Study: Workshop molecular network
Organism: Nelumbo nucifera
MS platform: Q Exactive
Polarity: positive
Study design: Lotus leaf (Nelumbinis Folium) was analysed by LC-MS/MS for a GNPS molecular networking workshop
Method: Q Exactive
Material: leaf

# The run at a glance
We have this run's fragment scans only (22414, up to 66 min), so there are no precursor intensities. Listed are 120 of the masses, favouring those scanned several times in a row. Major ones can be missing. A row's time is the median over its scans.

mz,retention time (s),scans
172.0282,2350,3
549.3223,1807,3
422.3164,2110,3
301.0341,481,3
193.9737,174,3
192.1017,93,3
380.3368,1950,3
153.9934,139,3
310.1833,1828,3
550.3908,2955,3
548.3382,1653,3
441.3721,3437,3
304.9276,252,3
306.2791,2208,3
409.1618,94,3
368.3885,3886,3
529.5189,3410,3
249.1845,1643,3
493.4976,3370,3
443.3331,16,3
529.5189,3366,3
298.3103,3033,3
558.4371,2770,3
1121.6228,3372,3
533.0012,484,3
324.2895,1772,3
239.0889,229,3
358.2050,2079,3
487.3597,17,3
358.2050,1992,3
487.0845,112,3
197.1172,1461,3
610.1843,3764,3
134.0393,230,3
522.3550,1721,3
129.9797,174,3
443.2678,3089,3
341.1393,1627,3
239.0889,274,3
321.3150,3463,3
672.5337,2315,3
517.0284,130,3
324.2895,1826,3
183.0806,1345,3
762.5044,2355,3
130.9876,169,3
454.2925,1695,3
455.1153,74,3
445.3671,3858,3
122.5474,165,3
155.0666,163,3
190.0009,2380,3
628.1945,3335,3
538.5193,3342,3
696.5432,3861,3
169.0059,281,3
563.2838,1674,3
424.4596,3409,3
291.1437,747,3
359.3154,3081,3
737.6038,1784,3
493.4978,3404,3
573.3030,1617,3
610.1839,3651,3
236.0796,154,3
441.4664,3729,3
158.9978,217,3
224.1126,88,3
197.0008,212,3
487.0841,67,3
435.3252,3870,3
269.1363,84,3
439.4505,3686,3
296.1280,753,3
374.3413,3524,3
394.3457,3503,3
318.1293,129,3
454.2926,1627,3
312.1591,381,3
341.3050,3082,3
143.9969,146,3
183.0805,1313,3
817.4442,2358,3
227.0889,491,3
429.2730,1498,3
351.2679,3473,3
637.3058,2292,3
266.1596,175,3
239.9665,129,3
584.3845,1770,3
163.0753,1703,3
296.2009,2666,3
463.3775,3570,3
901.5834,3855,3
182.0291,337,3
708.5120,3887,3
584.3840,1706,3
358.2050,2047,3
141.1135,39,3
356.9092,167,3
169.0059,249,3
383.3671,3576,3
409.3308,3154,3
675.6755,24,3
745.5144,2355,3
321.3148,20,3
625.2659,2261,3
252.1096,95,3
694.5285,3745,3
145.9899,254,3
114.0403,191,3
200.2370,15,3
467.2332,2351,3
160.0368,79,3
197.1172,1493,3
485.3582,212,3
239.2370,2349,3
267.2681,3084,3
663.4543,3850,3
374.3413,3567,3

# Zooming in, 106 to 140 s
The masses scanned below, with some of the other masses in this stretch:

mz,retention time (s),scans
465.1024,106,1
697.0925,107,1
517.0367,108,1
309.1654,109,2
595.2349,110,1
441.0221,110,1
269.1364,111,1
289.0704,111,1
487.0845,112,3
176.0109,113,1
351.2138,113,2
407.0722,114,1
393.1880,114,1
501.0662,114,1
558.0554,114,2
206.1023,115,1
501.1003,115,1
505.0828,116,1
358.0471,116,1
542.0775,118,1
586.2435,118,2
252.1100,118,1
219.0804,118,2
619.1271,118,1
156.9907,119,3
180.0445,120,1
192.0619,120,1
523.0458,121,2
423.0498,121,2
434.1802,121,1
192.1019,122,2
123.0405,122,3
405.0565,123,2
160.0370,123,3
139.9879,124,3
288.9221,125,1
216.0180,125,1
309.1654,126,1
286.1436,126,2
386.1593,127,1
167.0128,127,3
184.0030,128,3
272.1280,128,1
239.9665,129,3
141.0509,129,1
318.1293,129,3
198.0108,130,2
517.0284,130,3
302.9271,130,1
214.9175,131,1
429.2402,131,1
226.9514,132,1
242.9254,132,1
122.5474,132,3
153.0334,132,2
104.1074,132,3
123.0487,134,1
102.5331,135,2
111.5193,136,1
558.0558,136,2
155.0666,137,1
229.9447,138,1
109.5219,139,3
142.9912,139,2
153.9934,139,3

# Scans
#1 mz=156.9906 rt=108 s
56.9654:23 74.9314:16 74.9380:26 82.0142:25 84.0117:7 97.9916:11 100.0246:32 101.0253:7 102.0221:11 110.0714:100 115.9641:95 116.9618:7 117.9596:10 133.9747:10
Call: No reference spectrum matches. No confident formula.

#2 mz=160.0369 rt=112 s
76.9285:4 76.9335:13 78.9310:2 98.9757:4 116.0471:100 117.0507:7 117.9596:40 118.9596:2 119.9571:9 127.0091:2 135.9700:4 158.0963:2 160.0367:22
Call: Ion C7H7NNaO2+, likely [M+Na]+ of C7H7NO2; structure open. This scan alone may not settle the call.
Annotated peaks: 116.0471: C6H7NNa+; 160.0367: C7H7NNaO2+ (precursor)

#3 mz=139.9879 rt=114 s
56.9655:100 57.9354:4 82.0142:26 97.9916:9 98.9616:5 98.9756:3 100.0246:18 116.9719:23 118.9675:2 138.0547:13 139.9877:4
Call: Likely inorganic or metal-containing ion.

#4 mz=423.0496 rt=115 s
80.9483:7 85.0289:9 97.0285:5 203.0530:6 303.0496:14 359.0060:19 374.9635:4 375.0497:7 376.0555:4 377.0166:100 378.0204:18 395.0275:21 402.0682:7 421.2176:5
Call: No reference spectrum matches. No confident formula. Small ions: 97.0285 C5H5O2+, 85.0289 C4H5O2+.

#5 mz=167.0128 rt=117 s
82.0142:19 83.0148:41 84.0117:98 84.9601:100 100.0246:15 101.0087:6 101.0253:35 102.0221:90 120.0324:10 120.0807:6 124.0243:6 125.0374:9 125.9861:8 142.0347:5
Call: Likely calcium adduct ion: CaC5H7N2O2+.

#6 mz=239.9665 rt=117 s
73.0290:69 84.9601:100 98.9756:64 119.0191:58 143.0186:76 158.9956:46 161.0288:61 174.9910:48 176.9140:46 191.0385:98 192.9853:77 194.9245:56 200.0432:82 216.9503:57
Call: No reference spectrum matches. No confident formula.

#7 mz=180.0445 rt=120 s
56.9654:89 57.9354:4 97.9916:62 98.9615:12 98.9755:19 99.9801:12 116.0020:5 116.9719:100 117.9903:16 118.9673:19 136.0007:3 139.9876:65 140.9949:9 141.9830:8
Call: Likely inorganic or metal-containing ion.

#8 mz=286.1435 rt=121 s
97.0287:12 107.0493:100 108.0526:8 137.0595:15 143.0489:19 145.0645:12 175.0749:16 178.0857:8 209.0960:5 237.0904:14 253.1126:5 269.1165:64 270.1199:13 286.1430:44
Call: C17H19NO3, seen as [M+H]+. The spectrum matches Coclaurine, C(c1ccc(O)cc1)C1NCCc2cc(OC)c(O)cc21 (MSI level 2).
Annotated peaks: 107.0493: C7H7O+ hydroxybenzyl; 137.0595: C8H9O2+; 143.0489: C10H7O+; 145.0645: C10H9O+; 175.0749: C11H11O2+; 178.0857: C10H12NO2+; 209.0960: C15H13O+; 237.0904: C16H13O2+; 286.1430: C17H20NO3+ (precursor)

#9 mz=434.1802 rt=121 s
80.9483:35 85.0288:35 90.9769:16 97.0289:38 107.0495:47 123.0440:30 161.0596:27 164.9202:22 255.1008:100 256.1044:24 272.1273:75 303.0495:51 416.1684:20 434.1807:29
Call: Ion C22H28NO8+, likely [M+H]+ of C22H27NO8; structure open.

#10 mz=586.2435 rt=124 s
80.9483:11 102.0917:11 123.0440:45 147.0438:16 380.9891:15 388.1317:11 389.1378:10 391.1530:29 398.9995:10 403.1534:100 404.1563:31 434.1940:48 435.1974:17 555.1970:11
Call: Ion C34H36NO8+, likely [M+H]+ of C34H35NO8; structure open.
Annotated peaks: 102.0917: C5H12NO+; 123.0440: C7H7O2+; 147.0438: C9H7O2+; 388.1317: C24H20O5+•; 389.1378: C24H21O5+; 403.1534: C25H23O5+; 434.1940: C23H30O8+•

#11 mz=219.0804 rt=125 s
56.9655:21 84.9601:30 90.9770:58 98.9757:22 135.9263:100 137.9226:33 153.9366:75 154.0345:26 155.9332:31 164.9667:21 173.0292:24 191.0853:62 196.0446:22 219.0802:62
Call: Ion formula probably C16H11O+. The call may need more than this one scan. Some main peaks are unassigned, so the spectrum may be mixed.

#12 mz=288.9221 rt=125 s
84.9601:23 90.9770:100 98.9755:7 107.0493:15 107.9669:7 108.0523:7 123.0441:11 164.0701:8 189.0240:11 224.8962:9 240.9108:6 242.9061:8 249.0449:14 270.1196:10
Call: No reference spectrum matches. No confident formula.

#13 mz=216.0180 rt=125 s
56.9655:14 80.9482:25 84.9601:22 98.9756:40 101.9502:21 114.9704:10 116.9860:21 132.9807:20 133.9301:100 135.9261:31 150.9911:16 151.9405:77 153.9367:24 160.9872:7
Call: Likely inorganic or metal-containing ion.

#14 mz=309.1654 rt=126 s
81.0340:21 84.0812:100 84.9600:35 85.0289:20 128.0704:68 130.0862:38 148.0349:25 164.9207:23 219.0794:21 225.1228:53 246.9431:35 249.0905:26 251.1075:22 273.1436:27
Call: Ion C12H25N2O7+, likely [M+H]+ of C12H24N2O7; structure open.
Structure candidates for C12H24N2O7 [M+H]+, most likely first: 0.34 fructosyl-lysine, NC(CCCCNCC(=O)C(O)C(O)C(O)CO)C(=O)O; 0.04 NC(CCCCNCC1(O)OCC(O)C(O)C1O)C(=O)O; 0.04 NCCCCC(N)C(=O)OCC(=O)C(O)C(O)C(O)CO; 0.58 something else
Annotated peaks: 81.0340: C5H5O+; 84.0812: C5H10N+; 85.0289: C4H5O2+; 128.0704: C6H10NO2+; 130.0862: C6H12NO2+; 225.1228: C11H17N2O3+

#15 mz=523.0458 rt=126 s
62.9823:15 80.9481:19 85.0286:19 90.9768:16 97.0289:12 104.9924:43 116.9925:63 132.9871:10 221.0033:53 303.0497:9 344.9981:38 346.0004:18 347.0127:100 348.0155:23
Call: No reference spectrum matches. No confident formula. Small ions: 97.0289 C5H5O2+, 85.0286 C4H5O2+.

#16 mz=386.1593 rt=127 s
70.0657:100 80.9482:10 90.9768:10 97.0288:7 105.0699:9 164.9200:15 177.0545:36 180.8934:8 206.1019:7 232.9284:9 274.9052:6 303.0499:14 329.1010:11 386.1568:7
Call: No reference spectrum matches. No confident formula. Small ions: 105.0699 C8H9+, 97.0288 C5H5O2+.

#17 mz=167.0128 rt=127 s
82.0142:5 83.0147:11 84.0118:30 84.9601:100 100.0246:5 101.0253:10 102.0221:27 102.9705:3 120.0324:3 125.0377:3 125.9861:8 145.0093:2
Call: Likely calcium adduct ion: CaC5H7N2O2+.

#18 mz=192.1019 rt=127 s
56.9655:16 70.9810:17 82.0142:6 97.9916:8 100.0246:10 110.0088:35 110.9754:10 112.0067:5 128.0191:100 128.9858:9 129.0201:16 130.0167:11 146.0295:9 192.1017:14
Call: Ion formula probably C11H14NO2+. May be an in-source fragment. Some main peaks are unassigned, so the spectrum may be mixed.

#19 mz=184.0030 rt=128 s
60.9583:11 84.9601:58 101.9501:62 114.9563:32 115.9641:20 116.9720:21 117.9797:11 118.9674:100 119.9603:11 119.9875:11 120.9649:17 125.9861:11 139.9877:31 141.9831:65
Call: Likely inorganic or metal-containing ion.

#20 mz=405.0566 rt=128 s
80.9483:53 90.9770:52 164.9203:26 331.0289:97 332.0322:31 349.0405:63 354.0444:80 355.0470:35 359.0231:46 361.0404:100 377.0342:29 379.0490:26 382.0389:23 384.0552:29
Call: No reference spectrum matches. No confident formula.

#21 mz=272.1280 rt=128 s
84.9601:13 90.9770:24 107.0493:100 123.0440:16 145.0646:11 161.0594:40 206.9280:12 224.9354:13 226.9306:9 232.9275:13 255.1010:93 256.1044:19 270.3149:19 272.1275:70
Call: Ion formula C16H18NO3+; adduct and structure open.
Annotated peaks: 107.0493: C7H7O+; 123.0440: C7H7O2+; 145.0646: C10H9O+; 161.0594: C10H9O2+; 255.1010: C16H15O3+; 272.1275: C16H18NO3+ (precursor)

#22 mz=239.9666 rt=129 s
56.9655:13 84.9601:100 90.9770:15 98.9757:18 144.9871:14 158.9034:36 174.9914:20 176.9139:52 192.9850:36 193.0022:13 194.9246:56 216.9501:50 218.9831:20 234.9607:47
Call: Likely inorganic or metal-containing ion.

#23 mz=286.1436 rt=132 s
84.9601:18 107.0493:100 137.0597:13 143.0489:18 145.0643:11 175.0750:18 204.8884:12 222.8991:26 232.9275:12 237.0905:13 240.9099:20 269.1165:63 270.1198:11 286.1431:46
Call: Ion formula C17H20NO3+; adduct and structure open.

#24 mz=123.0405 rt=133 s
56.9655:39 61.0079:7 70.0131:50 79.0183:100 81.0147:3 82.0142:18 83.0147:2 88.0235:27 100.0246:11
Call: Likely magnesium adduct ion: MgC4H7N2O+.

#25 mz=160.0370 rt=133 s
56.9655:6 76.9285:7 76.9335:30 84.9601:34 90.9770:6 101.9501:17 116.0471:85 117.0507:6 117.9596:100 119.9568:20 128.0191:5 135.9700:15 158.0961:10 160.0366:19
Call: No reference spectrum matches. No confident formula. Neutral losses: CO2 to 116.0471.

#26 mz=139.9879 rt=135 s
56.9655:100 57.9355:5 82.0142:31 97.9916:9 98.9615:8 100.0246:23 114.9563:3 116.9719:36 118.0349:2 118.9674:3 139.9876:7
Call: Likely inorganic or metal-containing ion.

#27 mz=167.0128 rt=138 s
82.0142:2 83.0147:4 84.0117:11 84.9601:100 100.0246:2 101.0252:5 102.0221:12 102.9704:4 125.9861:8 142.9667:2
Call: Likely calcium adduct ion: CaC5H7N2O2+.

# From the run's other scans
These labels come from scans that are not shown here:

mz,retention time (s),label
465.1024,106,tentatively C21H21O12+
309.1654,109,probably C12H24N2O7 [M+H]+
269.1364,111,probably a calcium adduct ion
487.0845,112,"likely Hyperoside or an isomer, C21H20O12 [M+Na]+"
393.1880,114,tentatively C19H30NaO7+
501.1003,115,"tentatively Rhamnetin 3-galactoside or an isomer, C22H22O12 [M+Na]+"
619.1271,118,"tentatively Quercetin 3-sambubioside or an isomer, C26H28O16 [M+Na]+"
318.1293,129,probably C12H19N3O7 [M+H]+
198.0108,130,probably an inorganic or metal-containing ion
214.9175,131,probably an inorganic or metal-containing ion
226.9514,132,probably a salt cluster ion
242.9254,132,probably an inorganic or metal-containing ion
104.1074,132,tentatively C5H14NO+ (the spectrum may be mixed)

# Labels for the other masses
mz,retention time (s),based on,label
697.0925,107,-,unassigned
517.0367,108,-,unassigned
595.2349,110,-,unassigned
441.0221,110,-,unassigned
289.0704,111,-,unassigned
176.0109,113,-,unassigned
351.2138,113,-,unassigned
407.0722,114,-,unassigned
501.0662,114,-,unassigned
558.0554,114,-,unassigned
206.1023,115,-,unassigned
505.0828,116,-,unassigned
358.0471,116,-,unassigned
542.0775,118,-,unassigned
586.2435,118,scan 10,probably C34H35NO8 [M+H]+
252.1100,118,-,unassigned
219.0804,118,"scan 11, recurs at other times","tentatively C16H11O+ (the spectrum may be mixed) (perhaps background, or a peak's tail)"
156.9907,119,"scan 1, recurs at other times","unassigned (perhaps background, or a peak's tail)"
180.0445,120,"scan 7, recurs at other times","probably an inorganic or metal-containing ion (perhaps background, or a peak's tail)"
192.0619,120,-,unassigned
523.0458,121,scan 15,unassigned
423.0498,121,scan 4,unassigned
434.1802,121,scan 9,probably C22H27NO8 [M+H]+
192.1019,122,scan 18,tentatively C11H14NO2+ (the spectrum may be mixed)
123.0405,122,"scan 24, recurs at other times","probably a magnesium adduct ion (perhaps background, or a peak's tail)"
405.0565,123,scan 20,unassigned
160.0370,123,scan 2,probably C7H7NO2 [M+Na]+
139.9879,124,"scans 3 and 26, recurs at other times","probably an inorganic or metal-containing ion (perhaps background, or a peak's tail)"
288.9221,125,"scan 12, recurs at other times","unassigned (perhaps background, or a peak's tail)"
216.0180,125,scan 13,probably an inorganic or metal-containing ion
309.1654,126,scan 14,probably C12H24N2O7 [M+H]+
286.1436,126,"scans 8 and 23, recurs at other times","putatively Coclaurine, C17H19NO3 [M+H]+ (perhaps background, or a peak's tail)"
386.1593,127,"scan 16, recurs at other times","unassigned (perhaps background, or a peak's tail)"
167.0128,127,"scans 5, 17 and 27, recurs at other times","probably a calcium adduct ion (perhaps background, or a peak's tail)"
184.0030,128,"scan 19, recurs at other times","probably an inorganic or metal-containing ion (perhaps background, or a peak's tail)"
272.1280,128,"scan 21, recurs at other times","C16H18NO3+ (perhaps background, or a peak's tail)"
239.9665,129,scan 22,probably an inorganic or metal-containing ion
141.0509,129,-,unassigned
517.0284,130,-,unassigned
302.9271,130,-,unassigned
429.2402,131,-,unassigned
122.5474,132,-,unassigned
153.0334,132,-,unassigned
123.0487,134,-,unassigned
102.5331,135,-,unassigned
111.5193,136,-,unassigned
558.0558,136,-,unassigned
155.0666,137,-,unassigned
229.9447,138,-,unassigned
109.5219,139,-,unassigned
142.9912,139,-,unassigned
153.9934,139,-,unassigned